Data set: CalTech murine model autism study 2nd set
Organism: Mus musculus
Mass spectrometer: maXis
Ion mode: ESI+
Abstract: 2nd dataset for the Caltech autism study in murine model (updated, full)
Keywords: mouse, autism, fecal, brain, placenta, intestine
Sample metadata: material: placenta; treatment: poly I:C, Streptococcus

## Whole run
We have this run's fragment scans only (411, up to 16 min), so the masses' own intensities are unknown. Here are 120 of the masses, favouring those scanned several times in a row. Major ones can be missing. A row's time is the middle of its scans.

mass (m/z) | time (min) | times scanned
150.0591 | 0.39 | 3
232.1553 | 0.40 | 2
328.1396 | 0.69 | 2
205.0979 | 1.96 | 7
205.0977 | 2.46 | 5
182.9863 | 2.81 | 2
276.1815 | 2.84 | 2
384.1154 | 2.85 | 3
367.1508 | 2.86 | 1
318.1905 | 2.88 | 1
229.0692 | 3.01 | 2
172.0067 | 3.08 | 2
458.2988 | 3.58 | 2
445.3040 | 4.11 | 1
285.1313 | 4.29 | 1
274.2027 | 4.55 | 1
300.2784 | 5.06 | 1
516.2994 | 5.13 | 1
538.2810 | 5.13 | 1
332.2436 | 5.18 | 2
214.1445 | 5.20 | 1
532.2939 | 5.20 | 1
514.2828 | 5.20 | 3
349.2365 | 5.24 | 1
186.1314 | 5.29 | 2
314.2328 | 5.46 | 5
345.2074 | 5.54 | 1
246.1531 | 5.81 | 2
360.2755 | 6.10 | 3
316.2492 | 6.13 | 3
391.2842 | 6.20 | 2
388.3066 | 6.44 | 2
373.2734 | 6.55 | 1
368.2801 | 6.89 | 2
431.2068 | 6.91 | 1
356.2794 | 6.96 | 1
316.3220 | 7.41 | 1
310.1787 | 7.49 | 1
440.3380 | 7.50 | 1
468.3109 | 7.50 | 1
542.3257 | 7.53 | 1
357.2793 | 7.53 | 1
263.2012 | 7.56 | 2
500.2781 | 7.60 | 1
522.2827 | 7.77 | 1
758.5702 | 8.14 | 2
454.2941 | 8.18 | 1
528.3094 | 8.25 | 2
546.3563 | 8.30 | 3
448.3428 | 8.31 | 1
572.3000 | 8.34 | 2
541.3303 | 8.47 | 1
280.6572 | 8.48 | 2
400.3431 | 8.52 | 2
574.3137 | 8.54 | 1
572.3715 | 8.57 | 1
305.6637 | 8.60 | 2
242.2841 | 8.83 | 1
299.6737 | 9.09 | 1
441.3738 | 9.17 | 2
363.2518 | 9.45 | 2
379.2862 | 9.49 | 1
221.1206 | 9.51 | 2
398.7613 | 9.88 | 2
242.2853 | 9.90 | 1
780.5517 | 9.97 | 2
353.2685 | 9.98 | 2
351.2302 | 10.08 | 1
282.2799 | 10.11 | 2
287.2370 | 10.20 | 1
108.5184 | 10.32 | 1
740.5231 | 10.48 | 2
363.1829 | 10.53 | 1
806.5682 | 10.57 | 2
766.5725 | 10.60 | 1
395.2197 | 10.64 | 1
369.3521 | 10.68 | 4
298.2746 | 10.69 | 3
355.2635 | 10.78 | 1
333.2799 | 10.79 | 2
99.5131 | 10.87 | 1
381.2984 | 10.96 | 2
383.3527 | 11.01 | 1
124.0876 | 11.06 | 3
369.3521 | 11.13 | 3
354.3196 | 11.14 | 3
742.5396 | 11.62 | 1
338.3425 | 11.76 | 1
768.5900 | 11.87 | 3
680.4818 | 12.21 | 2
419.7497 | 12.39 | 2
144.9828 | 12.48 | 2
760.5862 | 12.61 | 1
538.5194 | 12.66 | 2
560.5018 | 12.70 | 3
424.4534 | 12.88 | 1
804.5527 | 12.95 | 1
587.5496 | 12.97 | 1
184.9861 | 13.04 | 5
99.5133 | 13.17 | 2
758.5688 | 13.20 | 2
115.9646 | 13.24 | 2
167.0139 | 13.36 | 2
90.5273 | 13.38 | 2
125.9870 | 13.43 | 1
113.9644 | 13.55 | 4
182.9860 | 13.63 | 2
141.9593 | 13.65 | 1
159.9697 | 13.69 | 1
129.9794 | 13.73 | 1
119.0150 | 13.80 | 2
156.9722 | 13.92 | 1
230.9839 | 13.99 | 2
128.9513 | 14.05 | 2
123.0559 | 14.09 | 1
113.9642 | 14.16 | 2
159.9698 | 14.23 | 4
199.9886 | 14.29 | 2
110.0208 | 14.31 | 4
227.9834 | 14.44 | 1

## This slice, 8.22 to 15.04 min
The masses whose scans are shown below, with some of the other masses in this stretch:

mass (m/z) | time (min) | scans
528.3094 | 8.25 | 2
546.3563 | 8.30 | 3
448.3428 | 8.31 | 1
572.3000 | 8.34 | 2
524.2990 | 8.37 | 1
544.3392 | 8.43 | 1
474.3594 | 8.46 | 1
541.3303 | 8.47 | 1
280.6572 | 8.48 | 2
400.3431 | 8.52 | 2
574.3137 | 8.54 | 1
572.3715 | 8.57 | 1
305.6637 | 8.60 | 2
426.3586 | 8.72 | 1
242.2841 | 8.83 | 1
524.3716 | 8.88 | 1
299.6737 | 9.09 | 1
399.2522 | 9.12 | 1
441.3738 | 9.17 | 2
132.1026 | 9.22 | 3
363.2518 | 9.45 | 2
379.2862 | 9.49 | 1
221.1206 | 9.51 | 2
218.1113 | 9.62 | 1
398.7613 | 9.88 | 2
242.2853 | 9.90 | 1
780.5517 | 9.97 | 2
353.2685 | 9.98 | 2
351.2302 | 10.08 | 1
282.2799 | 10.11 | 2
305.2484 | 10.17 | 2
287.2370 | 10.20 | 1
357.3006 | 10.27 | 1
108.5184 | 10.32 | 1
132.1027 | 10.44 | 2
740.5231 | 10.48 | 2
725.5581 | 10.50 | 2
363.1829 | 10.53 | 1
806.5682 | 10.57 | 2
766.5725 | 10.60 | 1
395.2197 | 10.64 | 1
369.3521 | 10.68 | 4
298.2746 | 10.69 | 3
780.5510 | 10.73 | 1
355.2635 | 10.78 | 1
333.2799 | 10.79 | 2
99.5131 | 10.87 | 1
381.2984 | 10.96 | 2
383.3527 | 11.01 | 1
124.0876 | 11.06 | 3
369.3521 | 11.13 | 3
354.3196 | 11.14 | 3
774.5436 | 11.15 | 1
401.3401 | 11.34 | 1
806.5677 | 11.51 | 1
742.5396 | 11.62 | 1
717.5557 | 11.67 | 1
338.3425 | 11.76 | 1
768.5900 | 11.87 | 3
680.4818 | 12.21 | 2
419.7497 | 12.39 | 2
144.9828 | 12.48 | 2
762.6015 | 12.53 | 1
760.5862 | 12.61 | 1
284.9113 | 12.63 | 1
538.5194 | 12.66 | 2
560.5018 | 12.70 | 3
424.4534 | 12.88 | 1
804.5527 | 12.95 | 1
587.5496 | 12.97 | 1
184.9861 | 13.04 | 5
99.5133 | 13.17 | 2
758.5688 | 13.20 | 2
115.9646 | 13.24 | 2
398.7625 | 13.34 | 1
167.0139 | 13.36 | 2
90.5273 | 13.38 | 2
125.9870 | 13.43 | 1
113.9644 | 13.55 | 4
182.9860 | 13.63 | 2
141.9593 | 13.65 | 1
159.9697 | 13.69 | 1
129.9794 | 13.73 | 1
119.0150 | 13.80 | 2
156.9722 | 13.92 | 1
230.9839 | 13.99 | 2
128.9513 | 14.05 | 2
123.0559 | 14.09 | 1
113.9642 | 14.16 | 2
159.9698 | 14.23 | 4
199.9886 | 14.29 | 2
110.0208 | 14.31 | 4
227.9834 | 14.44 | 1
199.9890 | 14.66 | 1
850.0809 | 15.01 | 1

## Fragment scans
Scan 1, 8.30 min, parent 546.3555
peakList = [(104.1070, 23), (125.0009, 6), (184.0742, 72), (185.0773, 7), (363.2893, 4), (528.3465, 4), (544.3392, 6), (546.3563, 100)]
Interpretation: LPC 20:3, C28H52NO7P, [M+H]+; lysophosphatidylcholine by its class-specific fragments. The chain is known only by its carbons and double bonds.
Annotated peaks:
- 104.1070 C5H14NO+
- 125.0009 C2H6O4P+
- 184.0742 C5H15NO4P+
- 363.2893 C23H39O3+
- 528.3465 C28H51NO6P+ loss of H2O
- 546.3563 precursor

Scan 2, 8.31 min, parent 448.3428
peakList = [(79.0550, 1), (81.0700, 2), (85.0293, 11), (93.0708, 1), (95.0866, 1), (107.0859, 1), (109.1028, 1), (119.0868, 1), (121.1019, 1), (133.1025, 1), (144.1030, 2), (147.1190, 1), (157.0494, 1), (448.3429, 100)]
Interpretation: [M+H]+ of C27H45NO4. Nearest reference: CAR 20:4; the fit is partial. The chain is known only by its carbons and double bonds. Class: acylcarnitine.
Annotated peaks:
- 79.0550 C6H7+
- 81.0700 C6H9+
- 85.0293 C4H5O2+
- 93.0708 C7H9+
- 95.0866 C7H11+
- 107.0859 C8H11+
- 119.0868 C9H11+
- 121.1019 C9H13+
- 133.1025 C10H13+
- 144.1030 C7H14NO2+
- 157.0494 C7H9O4+
- 448.3429 precursor

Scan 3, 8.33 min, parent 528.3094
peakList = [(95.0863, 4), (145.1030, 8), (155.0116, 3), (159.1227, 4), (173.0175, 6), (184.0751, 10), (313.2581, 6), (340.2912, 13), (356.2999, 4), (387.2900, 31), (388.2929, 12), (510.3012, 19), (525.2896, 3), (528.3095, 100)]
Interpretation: Composition C27H47NO7P+; not identified further. Class: Glycerophospholipids.
Annotated peaks:
- 95.0863 C7H11+
- 155.0116 C3H8O5P+
- 184.0751 C5H15NO4P+
- 387.2900 C25H39O3+
- 510.3012 C27H45NO6P+ loss of H2O
- 528.3095 precursor

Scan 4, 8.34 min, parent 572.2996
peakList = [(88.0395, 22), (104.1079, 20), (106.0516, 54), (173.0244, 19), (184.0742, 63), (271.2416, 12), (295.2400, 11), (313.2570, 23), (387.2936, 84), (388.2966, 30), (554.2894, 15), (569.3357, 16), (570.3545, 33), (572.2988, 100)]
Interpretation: A weak lead: LPS 22:5, C28H46NO9P, [M+H]+.
Annotated peaks:
- 88.0395 C3H6NO2+
- 104.1079 C5H14NO+
- 184.0742 C5H15NO4P+
- 295.2400 C15H36O3P+
- 554.2894 C28H45NO8P+ loss of H2O
- 572.2988 precursor

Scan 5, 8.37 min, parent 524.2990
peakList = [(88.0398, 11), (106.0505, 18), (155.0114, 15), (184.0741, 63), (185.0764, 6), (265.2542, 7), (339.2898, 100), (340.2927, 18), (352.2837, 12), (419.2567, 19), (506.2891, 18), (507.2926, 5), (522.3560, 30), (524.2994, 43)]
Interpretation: Ion C24H47NO9P+, likely [M+H]+ of C24H46NO9P; structure open.
Annotated peaks:
- 88.0398 C3H6NO2+
- 106.0505 C3H8NO3+
- 155.0114 C3H8O5P+
- 184.0741 C5H15NO4P+
- 265.2542 C18H33O+
- 339.2898 C21H39O3+
- 419.2567 C21H40O6P+
- 506.2891 C24H45NO8P+ loss of H2O
- 524.2994 precursor

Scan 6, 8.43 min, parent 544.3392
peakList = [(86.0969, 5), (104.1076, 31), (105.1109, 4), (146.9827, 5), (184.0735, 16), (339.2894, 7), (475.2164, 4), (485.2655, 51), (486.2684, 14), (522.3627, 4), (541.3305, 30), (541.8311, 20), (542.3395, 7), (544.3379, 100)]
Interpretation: Ion C26H52NNaO7P+, likely [M+Na]+ of C26H52NO7P; structure open. Class: Glycerophospholipids.
Annotated peaks:
- 86.0969 C5H12N+
- 104.1076 C5H14NO+
- 146.9827 C2H5NaO4P+
- 485.2655 C23H43NaO7P+ loss of C3H9N
- 544.3379 precursor

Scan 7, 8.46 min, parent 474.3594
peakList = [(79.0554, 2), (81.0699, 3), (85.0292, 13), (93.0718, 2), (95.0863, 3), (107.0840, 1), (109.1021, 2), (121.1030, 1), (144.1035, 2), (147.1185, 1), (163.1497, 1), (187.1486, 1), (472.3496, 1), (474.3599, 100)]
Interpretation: Composition C29H48NO4+; not identified further.
Annotated peaks:
- 79.0554 C6H7+
- 81.0699 C6H9+
- 85.0292 C4H5O2+
- 95.0863 C7H11+
- 109.1021 C8H13+
- 144.1035 C7H14NO2+
- 163.1497 C12H19+
- 187.1486 C14H19+
- 474.3599 precursor

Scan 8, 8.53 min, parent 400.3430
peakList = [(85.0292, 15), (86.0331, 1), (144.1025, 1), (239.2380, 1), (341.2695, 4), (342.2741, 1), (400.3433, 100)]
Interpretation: CAR 16:0, C23H45NO4, [M+H]+; acylcarnitine by its class-specific fragments. The spectrum gives chain length, not branching or attachment site.
Annotated peaks:
- 85.0292 C4H5O2+
- 144.1025 C7H14NO2+
- 239.2380 C16H31O+
- 341.2695 C20H37O4+ loss of C3H9N
- 400.3433 precursor

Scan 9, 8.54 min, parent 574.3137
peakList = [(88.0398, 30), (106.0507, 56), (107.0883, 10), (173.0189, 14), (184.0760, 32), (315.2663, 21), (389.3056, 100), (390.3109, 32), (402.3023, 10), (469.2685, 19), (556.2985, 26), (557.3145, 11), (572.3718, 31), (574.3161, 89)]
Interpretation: Lipid LPS 22:4 (C28H48NO9P, [M+H]+); chains and positions are not fixed.
Annotated peaks:
- 88.0398 C3H6NO2+
- 106.0507 C3H8NO3+
- 184.0760 C12H10NO+
- 389.3056 C25H41O3+
- 402.3023 C25H40NO3+
- 557.3145 C28H48NO8P+•
- 574.3161 precursor

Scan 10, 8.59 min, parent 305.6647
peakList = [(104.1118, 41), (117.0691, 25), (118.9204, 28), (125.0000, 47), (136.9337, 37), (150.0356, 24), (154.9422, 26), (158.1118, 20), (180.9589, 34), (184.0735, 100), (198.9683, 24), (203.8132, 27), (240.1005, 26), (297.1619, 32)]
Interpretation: Not annotated.

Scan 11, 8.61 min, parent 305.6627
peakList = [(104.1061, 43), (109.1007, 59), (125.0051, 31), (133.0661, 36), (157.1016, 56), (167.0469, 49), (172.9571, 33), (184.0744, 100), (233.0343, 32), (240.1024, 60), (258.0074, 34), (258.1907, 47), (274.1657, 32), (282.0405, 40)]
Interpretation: No confident match or formula.

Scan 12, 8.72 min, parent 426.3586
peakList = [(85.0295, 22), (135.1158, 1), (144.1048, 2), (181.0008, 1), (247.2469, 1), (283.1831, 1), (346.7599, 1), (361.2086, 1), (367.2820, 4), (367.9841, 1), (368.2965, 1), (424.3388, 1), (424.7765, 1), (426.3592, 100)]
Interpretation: Composition C25H48NO4+; not identified further. Class: Fatty Acyls.
Annotated peaks:
- 85.0295 C4H5O2+
- 426.3592 precursor

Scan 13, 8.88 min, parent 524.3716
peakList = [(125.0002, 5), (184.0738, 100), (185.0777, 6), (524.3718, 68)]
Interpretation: Composition C26H55NO7P+; not identified further. Class: Glycerophospholipids.
Annotated peaks:
- 125.0002 C2H6O4P+
- 184.0738 C5H15NO4P+
- 524.3718 precursor

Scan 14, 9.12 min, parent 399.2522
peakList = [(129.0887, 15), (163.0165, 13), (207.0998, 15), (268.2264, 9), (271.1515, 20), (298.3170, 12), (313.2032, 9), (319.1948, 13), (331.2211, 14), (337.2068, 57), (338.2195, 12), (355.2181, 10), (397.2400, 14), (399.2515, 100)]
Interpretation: Not annotated.

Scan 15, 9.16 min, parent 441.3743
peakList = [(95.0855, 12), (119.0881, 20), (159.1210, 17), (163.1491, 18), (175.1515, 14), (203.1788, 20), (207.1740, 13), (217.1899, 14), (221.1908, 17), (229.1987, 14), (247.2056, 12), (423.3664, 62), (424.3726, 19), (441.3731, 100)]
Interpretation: Composition C30H49O2+; not identified further.

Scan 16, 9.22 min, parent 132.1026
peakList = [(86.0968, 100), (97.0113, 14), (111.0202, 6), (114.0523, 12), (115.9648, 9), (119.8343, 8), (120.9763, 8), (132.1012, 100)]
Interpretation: Tentatively Leucine, CC(C)CC(N)C(=O)O or a related isomer (C6H13NO2, [M+H]+). Class: Carboxylic acids and derivatives.
Annotated peaks:
- 86.0968 C5H12N+ loss of CH2O2
- 132.1012 precursor

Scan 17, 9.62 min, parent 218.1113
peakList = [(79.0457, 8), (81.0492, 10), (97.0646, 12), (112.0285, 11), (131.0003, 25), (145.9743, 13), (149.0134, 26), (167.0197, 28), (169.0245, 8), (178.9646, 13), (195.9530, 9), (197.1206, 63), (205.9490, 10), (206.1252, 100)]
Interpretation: Unknown.

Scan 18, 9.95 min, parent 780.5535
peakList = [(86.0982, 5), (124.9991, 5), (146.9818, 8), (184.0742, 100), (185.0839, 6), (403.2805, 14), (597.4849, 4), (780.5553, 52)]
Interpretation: Ion C44H79NO8P+, likely [M+H]+ of C44H78NO8P; structure open.
Annotated peaks:
- 184.0742 C5H15NO4P+
- 780.5553 precursor

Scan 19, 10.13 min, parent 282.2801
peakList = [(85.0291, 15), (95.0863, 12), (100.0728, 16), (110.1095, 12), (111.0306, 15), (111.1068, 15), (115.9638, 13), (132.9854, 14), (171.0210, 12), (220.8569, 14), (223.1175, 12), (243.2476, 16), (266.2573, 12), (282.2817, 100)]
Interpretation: Tentative composition C18H36NO+. Some main peaks are unassigned, so the spectrum may be mixed.

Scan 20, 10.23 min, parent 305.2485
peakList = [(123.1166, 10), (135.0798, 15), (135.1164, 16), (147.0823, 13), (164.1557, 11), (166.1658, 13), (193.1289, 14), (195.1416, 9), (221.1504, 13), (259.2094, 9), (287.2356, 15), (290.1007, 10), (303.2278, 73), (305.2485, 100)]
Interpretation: Tentative composition C20H33O2+.

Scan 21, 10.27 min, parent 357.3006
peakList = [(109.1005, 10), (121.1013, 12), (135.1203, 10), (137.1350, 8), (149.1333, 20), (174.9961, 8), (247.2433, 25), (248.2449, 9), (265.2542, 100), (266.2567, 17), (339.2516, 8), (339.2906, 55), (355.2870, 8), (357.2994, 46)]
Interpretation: C21H40O4, [M+H]+: MG 18:1 or an isomer (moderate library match).
Annotated peaks:
- 121.1013 C9H13+
- 149.1333 C11H17+
- 247.2433 C18H31+
- 265.2542 C18H33O+ loss of C3H8O3
- 339.2906 C21H39O3+ loss of H2O
- 357.2994 precursor

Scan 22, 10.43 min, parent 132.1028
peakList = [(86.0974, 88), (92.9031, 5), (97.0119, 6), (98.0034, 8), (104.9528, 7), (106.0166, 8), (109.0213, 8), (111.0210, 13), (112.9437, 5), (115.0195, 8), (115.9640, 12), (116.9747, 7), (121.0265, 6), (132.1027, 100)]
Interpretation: Tentatively Leucine, CC(C)CC(N)C(=O)O or a related isomer (C6H13NO2, [M+H]+). Class: Carboxylic acids and derivatives.
Annotated peaks:
- 86.0974 C5H12N+ loss of CH2O2
- 132.1027 precursor

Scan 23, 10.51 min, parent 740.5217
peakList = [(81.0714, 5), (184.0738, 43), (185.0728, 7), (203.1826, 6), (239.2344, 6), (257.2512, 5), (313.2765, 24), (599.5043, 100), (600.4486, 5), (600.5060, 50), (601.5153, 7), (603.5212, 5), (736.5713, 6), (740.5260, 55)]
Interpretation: Composition C41H75NO8P+; not identified further.
Annotated peaks:
- 184.0738 C5H15NO4P+
- 313.2765 C19H37O3+
- 599.5043 C39H67O4+
- 740.5260 precursor

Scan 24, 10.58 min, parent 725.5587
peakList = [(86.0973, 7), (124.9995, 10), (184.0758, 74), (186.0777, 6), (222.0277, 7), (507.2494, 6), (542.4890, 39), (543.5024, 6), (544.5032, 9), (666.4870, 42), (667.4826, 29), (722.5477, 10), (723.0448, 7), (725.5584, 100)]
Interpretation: Ion C41H78N2O6P+, likely [M+H]+ of C41H77N2O6P; structure open.
Annotated peaks:
- 86.0973 C5H12N+
- 184.0758 C12H10NO+
- 666.4870 C38H69NO6P+ loss of C3H9N
- 667.4826 C37H68N2O6P+ loss of C4H10
- 725.5584 precursor

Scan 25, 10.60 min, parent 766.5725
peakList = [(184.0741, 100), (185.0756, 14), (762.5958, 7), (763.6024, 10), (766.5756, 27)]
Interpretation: Level 3: PC O-36:5 | C44H80NO7P | [M+H]+. Only the total of carbons and double bonds is known.
Annotated peaks:
- 184.0741 C5H15NO4P+
- 766.5756 precursor

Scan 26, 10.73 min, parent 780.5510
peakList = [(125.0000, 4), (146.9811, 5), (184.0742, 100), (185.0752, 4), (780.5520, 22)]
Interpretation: Ion C44H79NO8P+, likely [M+H]+ of C44H78NO8P; structure open. Class: Glycerophospholipids.
Annotated peaks:
- 125.0000 C2H6O4P+
- 184.0742 C5H15NO4P+
- 780.5520 precursor

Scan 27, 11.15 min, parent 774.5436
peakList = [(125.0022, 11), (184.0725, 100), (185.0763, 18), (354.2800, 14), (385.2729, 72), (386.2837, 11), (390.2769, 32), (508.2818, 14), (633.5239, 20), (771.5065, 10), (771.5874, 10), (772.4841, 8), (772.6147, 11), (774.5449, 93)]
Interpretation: Composition C45H77NO7P+; not identified further.
Annotated peaks:
- 385.2729 C18H42O6P+
- 390.2769 C20H41NO4P+
- 508.2818 C27H43NO6P+
- 774.5449 precursor

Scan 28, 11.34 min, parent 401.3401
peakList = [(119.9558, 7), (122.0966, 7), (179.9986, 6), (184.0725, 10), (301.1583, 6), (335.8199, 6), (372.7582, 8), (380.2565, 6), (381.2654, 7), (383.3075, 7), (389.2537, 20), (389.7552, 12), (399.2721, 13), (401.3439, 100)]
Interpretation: Small ions: 122.0966 C8H12N+.

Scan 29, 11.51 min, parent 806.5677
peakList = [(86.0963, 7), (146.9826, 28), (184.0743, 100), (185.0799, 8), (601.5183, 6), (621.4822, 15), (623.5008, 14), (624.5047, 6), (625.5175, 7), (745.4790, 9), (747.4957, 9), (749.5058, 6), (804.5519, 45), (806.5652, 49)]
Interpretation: Ion C46H81NO8P+, likely [M+H]+ of C46H80NO8P; structure open. Class: Glycerophospholipids.
Annotated peaks:
- 86.0963 C5H12N+
- 184.0743 C5H15NO4P+
- 601.5183 C39H69O4+
- 625.5175 C34H74O7P+
- 747.4957 C43H72O8P+ loss of C3H9N
- 806.5652 precursor

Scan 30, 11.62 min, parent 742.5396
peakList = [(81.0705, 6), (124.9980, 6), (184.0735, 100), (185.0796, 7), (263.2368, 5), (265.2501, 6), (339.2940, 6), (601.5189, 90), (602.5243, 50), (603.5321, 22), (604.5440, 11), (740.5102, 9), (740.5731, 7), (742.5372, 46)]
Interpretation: Composition C41H77NO8P+; not identified further. Class: Glycerophospholipids.
Annotated peaks:
- 81.0705 C6H9+
- 184.0735 C5H15NO4P+
- 263.2368 C18H31O+
- 601.5189 C39H69O4+
- 742.5372 precursor

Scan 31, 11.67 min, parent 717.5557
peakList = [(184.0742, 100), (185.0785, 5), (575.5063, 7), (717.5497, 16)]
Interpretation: Tentative composition C39H78N2O7P+.
Annotated peaks:
- 184.0742 C5H15NO4P+
- 717.5497 precursor

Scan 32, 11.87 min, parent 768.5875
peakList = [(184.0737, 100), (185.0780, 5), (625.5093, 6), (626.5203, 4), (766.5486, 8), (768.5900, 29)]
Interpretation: ether phosphatidylcholine; PC O-36:4; C44H82NO7P; [M+H]+.
Annotated peaks:
- 184.0737 C5H15NO4P+
- 768.5900 precursor

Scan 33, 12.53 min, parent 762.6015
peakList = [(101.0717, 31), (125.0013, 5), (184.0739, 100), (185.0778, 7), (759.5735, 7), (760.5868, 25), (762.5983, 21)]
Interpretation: PC 34:0, C42H84NO8P, [M+H]+; phosphatidylcholine by its class-specific fragments. Only the total of carbons and double bonds is known.
Annotated peaks:
- 125.0013 C2H6O4P+
- 184.0739 C5H15NO4P+
- 762.5983 precursor

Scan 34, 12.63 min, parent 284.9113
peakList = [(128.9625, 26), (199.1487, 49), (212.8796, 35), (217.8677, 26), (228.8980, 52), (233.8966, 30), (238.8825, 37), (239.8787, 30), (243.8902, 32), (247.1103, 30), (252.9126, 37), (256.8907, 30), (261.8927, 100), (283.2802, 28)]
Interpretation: Reads as inorganic or metal-containing ion.

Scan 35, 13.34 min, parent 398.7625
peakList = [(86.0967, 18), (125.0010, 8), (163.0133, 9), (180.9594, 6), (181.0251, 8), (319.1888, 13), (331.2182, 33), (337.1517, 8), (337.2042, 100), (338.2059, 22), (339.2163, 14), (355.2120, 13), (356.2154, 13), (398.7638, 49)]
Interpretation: Small ions: 86.0967 C5H12N+.

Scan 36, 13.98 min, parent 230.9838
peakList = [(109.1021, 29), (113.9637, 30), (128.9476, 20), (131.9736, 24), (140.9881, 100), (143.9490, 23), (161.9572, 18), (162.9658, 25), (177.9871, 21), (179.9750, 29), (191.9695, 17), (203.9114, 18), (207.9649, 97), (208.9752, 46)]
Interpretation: Reads as inorganic or metal-containing ion.

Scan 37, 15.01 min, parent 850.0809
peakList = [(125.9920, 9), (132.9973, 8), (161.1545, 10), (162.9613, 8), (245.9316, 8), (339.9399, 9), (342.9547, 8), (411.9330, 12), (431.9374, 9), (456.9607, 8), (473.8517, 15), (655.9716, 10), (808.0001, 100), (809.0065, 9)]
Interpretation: Small ions: 161.1545 C9H21O2+.

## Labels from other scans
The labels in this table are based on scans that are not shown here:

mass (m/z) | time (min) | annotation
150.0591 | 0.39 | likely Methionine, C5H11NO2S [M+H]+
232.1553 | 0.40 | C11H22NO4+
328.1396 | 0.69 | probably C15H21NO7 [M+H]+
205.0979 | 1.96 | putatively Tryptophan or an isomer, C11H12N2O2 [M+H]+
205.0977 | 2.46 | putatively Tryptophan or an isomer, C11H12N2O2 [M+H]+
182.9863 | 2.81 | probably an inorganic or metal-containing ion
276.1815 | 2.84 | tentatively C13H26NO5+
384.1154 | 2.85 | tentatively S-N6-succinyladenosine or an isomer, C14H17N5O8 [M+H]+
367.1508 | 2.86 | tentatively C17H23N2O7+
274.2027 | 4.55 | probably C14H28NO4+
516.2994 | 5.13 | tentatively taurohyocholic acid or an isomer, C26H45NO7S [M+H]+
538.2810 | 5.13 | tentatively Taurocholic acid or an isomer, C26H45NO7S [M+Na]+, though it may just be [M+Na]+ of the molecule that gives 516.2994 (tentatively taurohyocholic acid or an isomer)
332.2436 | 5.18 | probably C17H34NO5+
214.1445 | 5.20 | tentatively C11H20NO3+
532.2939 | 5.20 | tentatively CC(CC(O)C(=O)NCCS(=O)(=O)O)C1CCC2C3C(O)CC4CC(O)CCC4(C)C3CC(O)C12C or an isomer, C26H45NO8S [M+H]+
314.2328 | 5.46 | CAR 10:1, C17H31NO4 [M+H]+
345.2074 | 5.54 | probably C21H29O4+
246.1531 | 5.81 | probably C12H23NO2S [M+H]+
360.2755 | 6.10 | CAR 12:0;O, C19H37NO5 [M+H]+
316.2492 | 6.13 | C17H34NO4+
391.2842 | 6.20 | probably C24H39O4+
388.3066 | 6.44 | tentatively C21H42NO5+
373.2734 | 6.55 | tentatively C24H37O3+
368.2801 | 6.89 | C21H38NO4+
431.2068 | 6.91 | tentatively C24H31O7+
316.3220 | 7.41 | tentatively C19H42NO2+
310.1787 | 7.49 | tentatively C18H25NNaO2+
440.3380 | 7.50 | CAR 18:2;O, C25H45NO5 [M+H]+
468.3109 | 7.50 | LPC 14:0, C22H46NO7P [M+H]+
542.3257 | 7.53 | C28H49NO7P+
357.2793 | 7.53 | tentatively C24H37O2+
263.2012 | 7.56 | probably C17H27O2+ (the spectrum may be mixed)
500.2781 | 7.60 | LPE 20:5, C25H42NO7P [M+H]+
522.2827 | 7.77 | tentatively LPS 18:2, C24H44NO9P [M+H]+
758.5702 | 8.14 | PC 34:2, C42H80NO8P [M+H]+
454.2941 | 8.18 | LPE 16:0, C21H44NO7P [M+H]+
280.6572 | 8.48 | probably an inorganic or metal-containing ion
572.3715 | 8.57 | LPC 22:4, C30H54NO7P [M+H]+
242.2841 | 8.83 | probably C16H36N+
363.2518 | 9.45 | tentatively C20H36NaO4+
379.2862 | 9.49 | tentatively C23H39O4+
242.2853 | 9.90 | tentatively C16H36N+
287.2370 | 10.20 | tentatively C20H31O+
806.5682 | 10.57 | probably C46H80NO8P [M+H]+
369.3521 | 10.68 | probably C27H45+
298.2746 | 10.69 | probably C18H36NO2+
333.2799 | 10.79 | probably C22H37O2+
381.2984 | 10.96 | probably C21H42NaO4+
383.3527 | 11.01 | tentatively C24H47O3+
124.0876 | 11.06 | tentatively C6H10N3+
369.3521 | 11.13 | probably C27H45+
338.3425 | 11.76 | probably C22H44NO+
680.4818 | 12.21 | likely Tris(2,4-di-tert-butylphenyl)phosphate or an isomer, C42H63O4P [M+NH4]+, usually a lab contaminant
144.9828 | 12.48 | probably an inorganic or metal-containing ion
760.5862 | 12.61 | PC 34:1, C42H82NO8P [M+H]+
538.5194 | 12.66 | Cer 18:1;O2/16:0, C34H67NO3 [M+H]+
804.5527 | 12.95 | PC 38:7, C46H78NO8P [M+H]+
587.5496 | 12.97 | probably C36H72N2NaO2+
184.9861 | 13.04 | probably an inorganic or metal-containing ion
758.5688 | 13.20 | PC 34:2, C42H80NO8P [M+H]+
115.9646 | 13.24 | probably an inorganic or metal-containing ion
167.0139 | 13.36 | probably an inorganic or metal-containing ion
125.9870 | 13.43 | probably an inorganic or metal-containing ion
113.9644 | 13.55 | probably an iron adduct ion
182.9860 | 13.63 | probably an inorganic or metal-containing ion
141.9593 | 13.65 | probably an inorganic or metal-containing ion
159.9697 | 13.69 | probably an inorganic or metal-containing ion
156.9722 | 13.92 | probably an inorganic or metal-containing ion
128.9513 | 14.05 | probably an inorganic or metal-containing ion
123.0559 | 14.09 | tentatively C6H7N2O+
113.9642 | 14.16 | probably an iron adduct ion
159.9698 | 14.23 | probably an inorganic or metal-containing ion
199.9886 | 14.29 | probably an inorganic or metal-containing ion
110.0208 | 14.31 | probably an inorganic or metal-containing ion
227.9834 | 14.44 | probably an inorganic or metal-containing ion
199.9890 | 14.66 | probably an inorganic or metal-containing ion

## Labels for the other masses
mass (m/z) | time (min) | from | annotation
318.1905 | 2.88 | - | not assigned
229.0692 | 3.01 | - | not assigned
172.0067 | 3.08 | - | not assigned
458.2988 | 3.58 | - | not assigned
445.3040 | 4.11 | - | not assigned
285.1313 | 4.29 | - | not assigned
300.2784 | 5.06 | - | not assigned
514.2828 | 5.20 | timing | probably [M+H-H2O]+ of the molecule that gives 532.2939 (C26H45NO8S)
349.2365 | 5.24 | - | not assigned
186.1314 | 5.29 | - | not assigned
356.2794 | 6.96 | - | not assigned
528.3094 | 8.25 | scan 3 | C27H47NO7P+
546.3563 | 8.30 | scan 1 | LPC 20:3, C28H52NO7P [M+H]+
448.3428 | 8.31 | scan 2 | tentatively CAR 20:4 or an isomer, C27H45NO4 [M+H]+
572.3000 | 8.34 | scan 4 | tentatively LPS 22:5, C28H46NO9P [M+H]+
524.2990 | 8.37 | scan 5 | probably C24H46NO9P [M+H]+
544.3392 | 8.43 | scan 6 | probably C26H52NO7P [M+Na]+
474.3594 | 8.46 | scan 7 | C29H48NO4+
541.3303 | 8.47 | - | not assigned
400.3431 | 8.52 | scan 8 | CAR 16:0, C23H45NO4 [M+H]+
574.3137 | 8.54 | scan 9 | LPS 22:4, C28H48NO9P [M+H]+
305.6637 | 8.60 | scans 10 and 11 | not assigned
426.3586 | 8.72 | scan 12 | C25H48NO4+
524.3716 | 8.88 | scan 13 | C26H55NO7P+
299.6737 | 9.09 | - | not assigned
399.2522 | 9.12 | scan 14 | not assigned
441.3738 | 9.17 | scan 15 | probably C30H49O2+
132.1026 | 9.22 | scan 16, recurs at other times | tentatively Leucine or an isomer, C6H13NO2 [M+H]+ (perhaps background, or a peak's tail)
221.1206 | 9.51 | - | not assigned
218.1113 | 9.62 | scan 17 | not assigned
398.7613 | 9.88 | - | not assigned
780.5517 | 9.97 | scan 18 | probably C44H78NO8P [M+H]+
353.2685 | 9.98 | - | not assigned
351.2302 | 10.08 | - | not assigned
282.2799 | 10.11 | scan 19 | tentatively C18H36NO+ (the spectrum may be mixed)
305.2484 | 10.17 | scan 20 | tentatively C20H33O2+
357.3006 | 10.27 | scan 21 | tentatively MG 18:1 or an isomer, C21H40O4 [M+H]+
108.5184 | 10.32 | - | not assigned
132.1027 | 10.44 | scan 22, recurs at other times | tentatively Leucine or an isomer, C6H13NO2 [M+H]+ (perhaps background, or a peak's tail)
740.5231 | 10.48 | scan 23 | C41H75NO8P+
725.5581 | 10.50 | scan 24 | probably C41H77N2O6P [M+H]+
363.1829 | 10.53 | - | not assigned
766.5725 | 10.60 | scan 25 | PC O-36:5, C44H80NO7P [M+H]+
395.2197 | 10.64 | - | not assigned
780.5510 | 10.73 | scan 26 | probably C44H78NO8P [M+H]+
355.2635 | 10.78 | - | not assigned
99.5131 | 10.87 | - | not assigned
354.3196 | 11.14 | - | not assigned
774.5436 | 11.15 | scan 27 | C45H77NO7P+
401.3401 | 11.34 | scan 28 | not assigned
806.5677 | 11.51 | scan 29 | probably C46H80NO8P [M+H]+
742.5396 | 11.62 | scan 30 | C41H77NO8P+
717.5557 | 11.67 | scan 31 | tentatively C39H78N2O7P+
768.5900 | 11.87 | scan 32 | PC O-36:4, C44H82NO7P [M+H]+
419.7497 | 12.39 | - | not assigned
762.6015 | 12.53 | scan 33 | PC 34:0, C42H84NO8P [M+H]+
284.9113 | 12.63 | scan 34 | probably an inorganic or metal-containing ion
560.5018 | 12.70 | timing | probably [M+Na]+ of the molecule that gives 538.5194 (Cer 18:1;O2/16:0)
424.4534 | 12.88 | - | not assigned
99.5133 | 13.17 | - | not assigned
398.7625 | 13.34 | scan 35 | not assigned
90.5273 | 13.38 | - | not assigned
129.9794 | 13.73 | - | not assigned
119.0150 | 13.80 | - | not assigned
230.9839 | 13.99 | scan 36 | probably an inorganic or metal-containing ion
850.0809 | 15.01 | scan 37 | not assigned

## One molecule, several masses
- At 5.20 min, 2 masses probably come from one molecule, tentatively CC(CC(O)C(=O)NCCS(=O)(=O)O)C1CCC2C3C(O)CC4CC(O)CCC4(C)C3CC(O)C12C or an isomer (C26H45NO8S): 532.2939 [M+H]+ and 514.2828 [M+H-H2O]+.
- At 12.66 min, 2 masses probably come from one molecule, Cer 18:1;O2/16:0 (C34H67NO3): 538.5194 [M+H]+ and 560.5018 [M+Na]+.